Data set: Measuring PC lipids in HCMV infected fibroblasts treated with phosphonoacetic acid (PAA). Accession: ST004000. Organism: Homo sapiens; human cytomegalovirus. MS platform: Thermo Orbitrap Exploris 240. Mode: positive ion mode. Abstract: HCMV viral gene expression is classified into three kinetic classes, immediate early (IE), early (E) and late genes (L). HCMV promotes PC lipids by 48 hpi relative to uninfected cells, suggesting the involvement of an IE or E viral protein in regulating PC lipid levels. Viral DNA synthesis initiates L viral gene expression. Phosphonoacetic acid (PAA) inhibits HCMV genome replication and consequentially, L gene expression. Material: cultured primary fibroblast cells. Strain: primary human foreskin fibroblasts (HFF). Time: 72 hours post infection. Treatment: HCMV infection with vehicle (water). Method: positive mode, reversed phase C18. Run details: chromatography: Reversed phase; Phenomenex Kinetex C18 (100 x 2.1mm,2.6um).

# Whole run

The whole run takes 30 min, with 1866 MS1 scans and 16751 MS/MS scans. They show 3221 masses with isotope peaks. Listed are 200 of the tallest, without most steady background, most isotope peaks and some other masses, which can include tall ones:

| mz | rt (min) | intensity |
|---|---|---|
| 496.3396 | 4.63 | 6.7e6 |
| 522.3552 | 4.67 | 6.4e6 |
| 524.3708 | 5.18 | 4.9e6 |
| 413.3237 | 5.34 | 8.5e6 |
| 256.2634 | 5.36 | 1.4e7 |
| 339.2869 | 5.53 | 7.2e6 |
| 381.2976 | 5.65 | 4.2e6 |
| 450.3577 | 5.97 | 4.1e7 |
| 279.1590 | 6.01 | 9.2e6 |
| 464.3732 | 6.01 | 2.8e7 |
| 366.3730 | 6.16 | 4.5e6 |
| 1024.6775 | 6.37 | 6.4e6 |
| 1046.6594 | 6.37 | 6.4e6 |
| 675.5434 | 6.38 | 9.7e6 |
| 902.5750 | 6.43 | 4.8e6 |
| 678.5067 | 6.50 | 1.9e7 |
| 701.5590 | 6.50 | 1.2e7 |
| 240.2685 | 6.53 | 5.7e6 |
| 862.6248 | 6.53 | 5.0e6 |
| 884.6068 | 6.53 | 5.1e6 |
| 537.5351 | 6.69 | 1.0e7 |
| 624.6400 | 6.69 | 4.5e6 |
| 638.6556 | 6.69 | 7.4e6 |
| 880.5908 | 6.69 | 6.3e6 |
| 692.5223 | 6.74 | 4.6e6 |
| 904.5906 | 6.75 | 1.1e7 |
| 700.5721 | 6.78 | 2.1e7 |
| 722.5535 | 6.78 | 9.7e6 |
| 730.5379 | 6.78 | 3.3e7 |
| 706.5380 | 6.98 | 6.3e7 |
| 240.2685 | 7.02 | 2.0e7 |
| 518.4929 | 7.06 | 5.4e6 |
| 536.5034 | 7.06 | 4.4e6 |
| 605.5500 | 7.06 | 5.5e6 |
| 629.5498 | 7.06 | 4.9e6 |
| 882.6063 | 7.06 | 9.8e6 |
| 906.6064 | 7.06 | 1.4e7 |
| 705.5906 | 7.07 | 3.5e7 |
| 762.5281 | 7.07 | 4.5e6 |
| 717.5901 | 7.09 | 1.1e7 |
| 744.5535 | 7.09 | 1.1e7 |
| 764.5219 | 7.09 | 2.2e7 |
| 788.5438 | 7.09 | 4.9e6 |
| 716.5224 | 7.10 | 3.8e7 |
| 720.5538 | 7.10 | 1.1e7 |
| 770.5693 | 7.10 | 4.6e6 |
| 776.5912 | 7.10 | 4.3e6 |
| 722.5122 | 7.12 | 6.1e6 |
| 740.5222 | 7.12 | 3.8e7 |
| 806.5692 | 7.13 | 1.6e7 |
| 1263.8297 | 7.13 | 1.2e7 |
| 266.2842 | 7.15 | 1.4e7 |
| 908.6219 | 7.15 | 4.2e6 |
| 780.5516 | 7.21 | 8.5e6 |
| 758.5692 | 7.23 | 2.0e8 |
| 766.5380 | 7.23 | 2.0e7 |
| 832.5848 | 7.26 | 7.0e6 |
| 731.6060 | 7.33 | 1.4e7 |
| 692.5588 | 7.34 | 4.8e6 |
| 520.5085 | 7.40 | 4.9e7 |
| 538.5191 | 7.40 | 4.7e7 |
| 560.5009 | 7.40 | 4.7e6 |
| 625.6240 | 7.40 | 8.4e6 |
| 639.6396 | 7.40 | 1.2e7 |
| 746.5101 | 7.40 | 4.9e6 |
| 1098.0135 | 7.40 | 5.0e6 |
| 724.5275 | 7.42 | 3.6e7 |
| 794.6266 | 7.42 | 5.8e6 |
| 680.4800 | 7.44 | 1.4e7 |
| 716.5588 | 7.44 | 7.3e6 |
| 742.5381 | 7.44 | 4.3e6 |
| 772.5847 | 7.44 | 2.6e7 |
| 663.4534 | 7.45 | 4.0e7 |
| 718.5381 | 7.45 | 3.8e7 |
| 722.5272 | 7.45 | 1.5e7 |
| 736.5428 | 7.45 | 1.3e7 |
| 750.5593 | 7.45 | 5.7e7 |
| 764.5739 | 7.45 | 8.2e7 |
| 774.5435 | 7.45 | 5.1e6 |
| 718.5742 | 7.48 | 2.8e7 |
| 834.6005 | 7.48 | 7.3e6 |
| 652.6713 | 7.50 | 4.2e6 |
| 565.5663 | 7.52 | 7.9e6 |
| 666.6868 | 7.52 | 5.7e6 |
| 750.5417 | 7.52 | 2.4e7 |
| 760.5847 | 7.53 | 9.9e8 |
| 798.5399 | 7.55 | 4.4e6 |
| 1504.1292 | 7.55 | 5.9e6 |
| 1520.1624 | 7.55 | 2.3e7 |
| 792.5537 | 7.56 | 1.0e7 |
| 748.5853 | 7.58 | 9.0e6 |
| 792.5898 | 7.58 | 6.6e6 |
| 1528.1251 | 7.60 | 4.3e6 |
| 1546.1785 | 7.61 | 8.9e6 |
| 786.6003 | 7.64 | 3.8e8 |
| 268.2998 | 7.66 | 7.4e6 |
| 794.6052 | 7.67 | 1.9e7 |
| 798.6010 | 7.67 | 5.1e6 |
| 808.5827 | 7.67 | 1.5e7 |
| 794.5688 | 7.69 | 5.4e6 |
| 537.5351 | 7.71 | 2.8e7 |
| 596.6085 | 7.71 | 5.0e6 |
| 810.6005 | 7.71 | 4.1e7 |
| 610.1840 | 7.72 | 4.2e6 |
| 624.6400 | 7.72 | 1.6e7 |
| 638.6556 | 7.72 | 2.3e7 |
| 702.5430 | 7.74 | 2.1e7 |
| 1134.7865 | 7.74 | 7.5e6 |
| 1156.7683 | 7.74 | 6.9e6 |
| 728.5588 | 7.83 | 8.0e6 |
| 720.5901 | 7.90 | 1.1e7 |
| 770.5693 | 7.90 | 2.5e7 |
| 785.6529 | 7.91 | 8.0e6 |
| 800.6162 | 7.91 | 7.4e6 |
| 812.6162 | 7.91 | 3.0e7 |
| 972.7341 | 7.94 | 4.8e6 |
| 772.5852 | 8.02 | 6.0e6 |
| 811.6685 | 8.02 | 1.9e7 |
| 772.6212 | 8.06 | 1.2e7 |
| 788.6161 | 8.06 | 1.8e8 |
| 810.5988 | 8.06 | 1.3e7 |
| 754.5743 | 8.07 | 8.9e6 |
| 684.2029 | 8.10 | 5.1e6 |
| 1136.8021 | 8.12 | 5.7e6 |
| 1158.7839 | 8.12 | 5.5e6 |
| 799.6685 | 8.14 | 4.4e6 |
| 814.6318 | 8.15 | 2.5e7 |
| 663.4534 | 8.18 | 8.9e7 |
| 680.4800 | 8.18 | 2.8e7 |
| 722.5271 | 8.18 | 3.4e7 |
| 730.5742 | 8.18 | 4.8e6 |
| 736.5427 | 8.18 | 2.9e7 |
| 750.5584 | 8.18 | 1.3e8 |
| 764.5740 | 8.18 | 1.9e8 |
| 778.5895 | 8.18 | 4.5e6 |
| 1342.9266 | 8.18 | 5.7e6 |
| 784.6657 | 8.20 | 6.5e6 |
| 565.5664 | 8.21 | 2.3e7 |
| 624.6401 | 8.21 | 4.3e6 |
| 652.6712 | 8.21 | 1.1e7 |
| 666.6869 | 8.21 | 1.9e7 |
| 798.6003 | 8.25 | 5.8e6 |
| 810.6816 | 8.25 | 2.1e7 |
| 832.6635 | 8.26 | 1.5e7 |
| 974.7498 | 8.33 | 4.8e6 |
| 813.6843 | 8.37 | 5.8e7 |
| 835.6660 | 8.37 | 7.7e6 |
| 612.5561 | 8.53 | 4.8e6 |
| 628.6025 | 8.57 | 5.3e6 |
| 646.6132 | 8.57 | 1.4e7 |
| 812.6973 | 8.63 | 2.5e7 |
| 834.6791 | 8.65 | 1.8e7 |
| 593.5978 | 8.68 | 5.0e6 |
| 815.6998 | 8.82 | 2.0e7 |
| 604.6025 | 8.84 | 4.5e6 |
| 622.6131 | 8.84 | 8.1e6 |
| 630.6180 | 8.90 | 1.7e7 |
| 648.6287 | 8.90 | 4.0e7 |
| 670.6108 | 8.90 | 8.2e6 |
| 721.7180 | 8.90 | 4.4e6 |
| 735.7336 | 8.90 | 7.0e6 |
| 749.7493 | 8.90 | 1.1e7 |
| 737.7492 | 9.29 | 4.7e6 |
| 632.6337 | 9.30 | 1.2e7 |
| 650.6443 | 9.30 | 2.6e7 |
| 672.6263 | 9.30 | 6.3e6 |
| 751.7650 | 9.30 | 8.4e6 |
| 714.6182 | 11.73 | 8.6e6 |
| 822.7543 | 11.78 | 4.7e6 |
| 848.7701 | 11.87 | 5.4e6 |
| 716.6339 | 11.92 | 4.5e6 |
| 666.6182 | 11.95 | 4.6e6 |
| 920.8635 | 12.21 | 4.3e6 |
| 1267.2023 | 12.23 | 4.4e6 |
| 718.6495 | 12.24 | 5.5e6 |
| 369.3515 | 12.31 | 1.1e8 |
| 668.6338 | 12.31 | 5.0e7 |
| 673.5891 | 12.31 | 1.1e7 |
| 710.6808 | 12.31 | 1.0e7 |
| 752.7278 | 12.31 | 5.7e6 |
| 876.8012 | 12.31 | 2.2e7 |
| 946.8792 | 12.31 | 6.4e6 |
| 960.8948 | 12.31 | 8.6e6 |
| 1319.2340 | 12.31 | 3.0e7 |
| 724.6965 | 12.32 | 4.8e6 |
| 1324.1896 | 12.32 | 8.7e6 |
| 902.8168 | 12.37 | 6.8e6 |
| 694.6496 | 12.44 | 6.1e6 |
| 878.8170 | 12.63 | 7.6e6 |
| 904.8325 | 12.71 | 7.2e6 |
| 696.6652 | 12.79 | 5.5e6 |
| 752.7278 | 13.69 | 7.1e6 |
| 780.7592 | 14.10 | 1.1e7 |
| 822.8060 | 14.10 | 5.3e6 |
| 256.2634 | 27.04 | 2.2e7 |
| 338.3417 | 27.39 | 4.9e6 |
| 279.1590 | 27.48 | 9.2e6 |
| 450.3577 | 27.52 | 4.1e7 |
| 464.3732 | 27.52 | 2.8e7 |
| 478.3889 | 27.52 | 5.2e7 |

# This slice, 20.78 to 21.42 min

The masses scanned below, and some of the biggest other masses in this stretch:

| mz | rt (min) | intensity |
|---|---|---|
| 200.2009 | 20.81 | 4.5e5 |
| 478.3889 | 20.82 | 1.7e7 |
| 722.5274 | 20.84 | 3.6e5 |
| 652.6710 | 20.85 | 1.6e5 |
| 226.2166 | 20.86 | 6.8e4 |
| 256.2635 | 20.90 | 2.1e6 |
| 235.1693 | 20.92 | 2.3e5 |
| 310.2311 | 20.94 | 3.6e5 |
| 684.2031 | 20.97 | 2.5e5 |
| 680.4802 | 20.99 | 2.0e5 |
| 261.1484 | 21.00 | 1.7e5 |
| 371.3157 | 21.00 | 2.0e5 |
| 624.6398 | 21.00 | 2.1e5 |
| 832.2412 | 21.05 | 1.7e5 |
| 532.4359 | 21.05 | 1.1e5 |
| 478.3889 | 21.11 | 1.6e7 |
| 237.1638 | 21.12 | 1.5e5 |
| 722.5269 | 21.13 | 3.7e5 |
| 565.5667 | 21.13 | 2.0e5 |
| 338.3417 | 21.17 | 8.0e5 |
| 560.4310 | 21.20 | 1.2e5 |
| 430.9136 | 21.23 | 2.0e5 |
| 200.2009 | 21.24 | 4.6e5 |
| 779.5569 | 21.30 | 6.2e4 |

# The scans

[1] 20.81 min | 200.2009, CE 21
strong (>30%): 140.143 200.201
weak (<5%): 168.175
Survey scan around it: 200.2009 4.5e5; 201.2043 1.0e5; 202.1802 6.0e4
C12H26NO+; most likely C12H25NO as [M+H]+. No structure assigned. Estimated probability 0.76.
Assigned peaks:
140.143 C9H18N+ (loss of C3H8O)
200.201 precursor

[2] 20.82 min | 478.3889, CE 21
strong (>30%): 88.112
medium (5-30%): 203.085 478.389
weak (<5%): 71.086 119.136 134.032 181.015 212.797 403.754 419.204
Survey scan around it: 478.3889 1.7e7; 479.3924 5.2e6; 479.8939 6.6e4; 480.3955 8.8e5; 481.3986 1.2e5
Best ion formula, uncertain: C29H52NO4+. Estimated probability 0.73.
Assigned peaks:
88.112 C5H14N+
478.389 precursor

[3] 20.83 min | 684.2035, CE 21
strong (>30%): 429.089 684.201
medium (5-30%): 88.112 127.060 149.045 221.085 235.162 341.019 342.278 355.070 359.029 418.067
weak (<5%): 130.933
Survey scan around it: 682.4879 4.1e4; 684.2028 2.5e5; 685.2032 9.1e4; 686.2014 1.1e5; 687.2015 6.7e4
Likely siloxane background ion. Estimated probability 0.95.

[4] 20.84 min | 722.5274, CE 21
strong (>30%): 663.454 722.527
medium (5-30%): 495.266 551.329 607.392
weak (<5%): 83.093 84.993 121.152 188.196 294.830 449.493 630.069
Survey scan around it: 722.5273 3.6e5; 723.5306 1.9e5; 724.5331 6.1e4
Neutral losses: C3H9N to 663.454. Ranked ion formulas (unconfirmed): C45H73NO4P+ 0.27. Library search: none.

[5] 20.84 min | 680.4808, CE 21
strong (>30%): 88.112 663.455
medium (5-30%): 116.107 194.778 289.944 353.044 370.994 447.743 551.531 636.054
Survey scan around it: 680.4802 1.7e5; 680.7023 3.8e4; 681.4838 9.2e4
The ion is C42H67NO4P+. Another ion of the same compound would help confirm this.

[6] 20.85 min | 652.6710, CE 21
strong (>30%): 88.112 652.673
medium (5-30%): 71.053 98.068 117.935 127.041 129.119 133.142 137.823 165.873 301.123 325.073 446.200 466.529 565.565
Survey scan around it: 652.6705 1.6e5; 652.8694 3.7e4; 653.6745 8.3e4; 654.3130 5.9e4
Ranked ion formulas (unconfirmed): C41H86N3O2+ 0.10. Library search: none.

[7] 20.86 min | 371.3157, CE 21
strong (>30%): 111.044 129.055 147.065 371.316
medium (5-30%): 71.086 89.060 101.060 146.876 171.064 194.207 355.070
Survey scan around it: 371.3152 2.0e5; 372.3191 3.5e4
Likely Di(2-ethylhexyl) adipate, CCCCC(CC)COC(=O)CCCCC(=O)OCC(CC)CCCC (C22H42O4, [M+H]+). Estimated probability 0.72. Class: Fatty Acyls.
Chance of each structure for C22H42O4 [M+H]+:
Di(2-ethylhexyl) adipate, CCCCC(CC)COC(=O)CCCCC(=O)OCC(CC)CCCC 72%
Dioctyl adipate, CCCCCCCCOC(=O)CCCCC(=O)OCCCCCCCC 7%
not listed 21%
Assigned peaks:
71.086 C5H11+
101.060 C5H9O2+
111.044 C6H7O2+
129.055 C6H9O3+
147.065 C6H11O4+
371.316 precursor

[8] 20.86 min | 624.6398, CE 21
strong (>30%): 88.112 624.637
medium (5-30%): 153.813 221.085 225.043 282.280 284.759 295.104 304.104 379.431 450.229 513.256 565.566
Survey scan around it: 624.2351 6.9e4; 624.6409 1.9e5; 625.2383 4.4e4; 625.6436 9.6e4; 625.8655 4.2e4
Neutral losses: C3H9N to 565.566. Ranked ion formulas (unconfirmed): C39H82N3O2+ 0.19. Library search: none.

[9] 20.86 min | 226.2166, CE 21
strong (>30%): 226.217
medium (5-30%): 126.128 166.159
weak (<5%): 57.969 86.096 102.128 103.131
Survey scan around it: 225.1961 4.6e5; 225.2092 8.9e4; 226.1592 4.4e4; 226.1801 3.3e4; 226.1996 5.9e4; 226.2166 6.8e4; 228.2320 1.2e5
Best ion formula, uncertain: C14H28NO+. Estimated probability 0.87. The spectrum may be mixed.
Assigned peaks:
86.096 C5H12N+ (loss of C9H16O)
102.128 C6H16N+ (loss of C8H12O)
126.128 C8H16N+ (loss of C6H12O)
166.159 C11H20N+ (loss of C3H8O)
226.217 precursor

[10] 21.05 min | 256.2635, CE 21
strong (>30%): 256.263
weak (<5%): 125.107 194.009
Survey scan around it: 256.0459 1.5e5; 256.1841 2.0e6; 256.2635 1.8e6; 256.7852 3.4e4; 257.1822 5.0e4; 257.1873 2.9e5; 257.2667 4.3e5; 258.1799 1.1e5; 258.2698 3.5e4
The ion is C16H34NO+. Possibly formed in the source. The spectrum may be mixed.

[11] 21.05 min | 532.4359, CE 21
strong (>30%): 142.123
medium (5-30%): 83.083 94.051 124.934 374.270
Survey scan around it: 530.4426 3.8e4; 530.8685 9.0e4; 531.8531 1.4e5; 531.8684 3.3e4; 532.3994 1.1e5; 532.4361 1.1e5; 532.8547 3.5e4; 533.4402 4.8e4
Best ion formula, uncertain: C33H58NO4+. The spectrum may be mixed.

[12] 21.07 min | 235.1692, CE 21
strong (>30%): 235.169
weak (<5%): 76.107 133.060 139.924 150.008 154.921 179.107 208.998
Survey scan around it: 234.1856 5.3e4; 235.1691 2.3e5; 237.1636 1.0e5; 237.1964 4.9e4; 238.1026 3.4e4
C15H23O2+; most likely C15H22O2 as [M+H]+. No structure assigned.

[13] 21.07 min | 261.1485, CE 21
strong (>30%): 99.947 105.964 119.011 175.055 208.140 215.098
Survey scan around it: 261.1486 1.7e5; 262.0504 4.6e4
Best ion formula, uncertain: C16H21O3+. This scan alone may not settle the call.

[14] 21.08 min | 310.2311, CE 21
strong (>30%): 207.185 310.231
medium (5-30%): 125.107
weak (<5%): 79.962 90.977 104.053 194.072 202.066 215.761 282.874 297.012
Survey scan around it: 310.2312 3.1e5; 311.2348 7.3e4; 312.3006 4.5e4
Best ion formula, uncertain: C17H32N3S+. Estimated probability 0.56.
Chance of each structure for C17H31N3S [M+H]+:
N,N'-dicyclohexylthiomorpholine-4-carboximidamide, C1CCC(N=C(NC2CCCCC2)N2CCSCC2)CC1 46%
not listed 54%
Assigned peaks:
125.107 C7H13N2+ (loss of C10H19NS)
207.185 C13H23N2+ (loss of C4H9NS)
310.231 precursor

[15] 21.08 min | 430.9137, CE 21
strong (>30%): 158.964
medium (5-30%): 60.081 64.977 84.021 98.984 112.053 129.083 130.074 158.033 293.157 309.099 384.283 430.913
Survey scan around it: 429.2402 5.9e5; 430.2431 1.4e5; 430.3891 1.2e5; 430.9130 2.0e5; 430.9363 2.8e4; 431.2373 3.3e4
Likely salt cluster ion. Estimated probability 0.80. The spectrum may be mixed.

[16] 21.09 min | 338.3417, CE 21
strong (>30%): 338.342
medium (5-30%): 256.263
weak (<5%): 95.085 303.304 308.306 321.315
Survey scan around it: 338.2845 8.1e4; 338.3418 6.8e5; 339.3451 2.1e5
C22H44NO+; most likely C22H43NO as [M+H]+. No structure assigned. Estimated probability 0.89.
Assigned peaks:
95.085 C7H11+
256.263 C16H34NO+ (loss of C6H10)
303.304 C22H39+ (loss of H2O + NH3)
321.315 C22H41O+ (loss of NH3)
338.342 precursor

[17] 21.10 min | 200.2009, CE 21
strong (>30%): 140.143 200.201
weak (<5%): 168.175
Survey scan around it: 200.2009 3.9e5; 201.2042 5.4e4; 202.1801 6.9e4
C12H26NO+; most likely C12H25NO as [M+H]+. No structure assigned. Estimated probability 0.76.
Assigned peaks:
140.143 C9H18N+ (loss of C3H8O)
200.201 precursor

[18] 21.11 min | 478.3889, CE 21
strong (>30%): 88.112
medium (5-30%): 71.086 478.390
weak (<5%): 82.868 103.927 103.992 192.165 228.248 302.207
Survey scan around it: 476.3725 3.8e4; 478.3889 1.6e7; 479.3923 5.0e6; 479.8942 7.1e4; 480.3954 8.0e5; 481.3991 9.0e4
Best ion formula, uncertain: C29H52NO4+. Estimated probability 0.86. Class: Steroids and steroid derivatives.
Assigned peaks:
71.086 C5H11+
88.112 C5H14N+
478.390 precursor

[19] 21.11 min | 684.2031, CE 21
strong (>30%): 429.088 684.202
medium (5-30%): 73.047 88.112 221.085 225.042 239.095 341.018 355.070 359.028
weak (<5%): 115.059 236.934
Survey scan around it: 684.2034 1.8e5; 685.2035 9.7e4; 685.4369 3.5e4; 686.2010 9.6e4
Likely siloxane background ion. Estimated probability 0.95.

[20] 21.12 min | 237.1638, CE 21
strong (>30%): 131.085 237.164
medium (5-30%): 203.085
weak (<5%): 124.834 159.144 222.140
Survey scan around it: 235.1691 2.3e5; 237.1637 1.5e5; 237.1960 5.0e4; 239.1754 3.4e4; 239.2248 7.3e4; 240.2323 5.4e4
Best ion formula, uncertain: C18H21+. Estimated probability 0.78.
Assigned peaks:
131.085 C10H11+ (loss of C8H10)
237.164 precursor

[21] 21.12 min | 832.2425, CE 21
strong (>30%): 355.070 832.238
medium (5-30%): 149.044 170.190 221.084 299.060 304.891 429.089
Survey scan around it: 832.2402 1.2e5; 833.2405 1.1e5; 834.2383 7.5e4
Likely siloxane background ion. Estimated probability 0.95.

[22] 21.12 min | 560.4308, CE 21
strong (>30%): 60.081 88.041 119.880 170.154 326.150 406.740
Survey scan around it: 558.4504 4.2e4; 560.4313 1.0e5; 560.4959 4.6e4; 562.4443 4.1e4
Best ion formula, uncertain: C34H58NO5+. Some main peaks are unassigned, so the spectrum may be mixed.

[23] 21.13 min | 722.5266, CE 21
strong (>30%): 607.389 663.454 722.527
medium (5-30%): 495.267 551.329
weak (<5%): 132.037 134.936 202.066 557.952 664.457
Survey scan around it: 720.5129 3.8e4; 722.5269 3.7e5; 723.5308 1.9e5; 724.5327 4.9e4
Neutral losses: C3H9N to 663.454. Ranked ion formulas (unconfirmed): C45H73NO4P+ 0.24. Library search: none.

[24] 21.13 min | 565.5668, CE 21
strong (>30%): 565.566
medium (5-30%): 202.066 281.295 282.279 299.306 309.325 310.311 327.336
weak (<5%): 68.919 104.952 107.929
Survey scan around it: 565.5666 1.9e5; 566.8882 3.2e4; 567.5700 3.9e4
Likely N-[2-(hexadecanoylamino)ethyl]octadecanamide, CCCCCCCCCCCCCCCCCC(=O)NCCNC(=O)CCCCCCCCCCCCCCC or a close isomer (C36H72N2O2, [M+H]+). Estimated probability 0.72.
Assigned peaks:
281.295 C18H37N2+
282.279 C18H36NO+
299.306 C18H39N2O+
309.325 C20H41N2+
310.311 C20H40NO+
327.336 C20H43N2O+
565.566 precursor

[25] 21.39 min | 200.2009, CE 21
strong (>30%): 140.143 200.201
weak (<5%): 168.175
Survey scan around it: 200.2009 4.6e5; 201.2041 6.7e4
C12H26NO+; most likely C12H25NO as [M+H]+. No structure assigned. Estimated probability 0.88.
Assigned peaks:
140.143 C9H18N+ (loss of C3H8O)
200.201 precursor

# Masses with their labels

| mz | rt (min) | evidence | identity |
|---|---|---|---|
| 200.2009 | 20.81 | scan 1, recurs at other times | probably C12H25NO [M+H]+ (perhaps background, or a peak's tail) |
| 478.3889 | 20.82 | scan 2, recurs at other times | tentatively C29H52NO4+ (perhaps background, or a peak's tail) |
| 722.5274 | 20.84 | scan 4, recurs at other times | unknown (perhaps background, or a peak's tail) |
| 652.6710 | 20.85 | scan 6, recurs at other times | unknown (perhaps background, or a peak's tail) |
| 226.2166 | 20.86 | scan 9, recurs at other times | tentatively C14H28NO+ (the spectrum may be mixed) (perhaps background, or a peak's tail) |
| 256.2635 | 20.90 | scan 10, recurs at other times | probably C16H34NO+ (the spectrum may be mixed) (perhaps background, or a peak's tail) |
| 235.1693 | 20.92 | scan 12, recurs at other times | probably C15H22O2 [M+H]+ (perhaps background, or a peak's tail) |
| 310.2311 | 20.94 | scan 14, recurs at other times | tentatively C17H32N3S+ (perhaps background, or a peak's tail) |
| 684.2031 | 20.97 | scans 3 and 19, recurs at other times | probably a siloxane background ion (perhaps background, or a peak's tail) |
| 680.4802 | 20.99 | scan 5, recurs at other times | probably C42H67NO4P+ (perhaps background, or a peak's tail) |
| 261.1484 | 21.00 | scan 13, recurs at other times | tentatively C16H21O3+ (perhaps background, or a peak's tail) |
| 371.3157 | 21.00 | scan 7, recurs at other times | likely Di(2-ethylhexyl) adipate, C22H42O4 [M+H]+, usually a lab contaminant (perhaps background, or a peak's tail) |
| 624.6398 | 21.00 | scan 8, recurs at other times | unknown (perhaps background, or a peak's tail) |
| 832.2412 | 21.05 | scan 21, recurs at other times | probably a siloxane background ion (perhaps background, or a peak's tail) |
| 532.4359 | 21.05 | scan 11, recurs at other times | tentatively C33H58NO4+ (the spectrum may be mixed) (perhaps background, or a peak's tail) |
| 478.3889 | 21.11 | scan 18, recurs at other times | tentatively C29H52NO4+ (perhaps background, or a peak's tail) |
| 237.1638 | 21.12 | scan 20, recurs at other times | tentatively C18H21+ (perhaps background, or a peak's tail) |
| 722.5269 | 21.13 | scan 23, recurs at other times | unknown (perhaps background, or a peak's tail) |
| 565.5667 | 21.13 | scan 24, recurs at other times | likely N-[2-(hexadecanoylamino)ethyl]octadecanamide or an isomer, C36H72N2O2 [M+H]+, usually a lab contaminant (perhaps background, or a peak's tail) |
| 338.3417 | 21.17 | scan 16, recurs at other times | probably C22H43NO [M+H]+ (perhaps background, or a peak's tail) |
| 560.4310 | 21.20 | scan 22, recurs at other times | tentatively C34H58NO5+ (the spectrum may be mixed) (perhaps background, or a peak's tail) |
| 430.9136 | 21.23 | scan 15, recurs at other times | probably a salt cluster ion (perhaps background, or a peak's tail) |
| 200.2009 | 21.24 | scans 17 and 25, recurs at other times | probably C12H25NO [M+H]+ (perhaps background, or a peak's tail) |
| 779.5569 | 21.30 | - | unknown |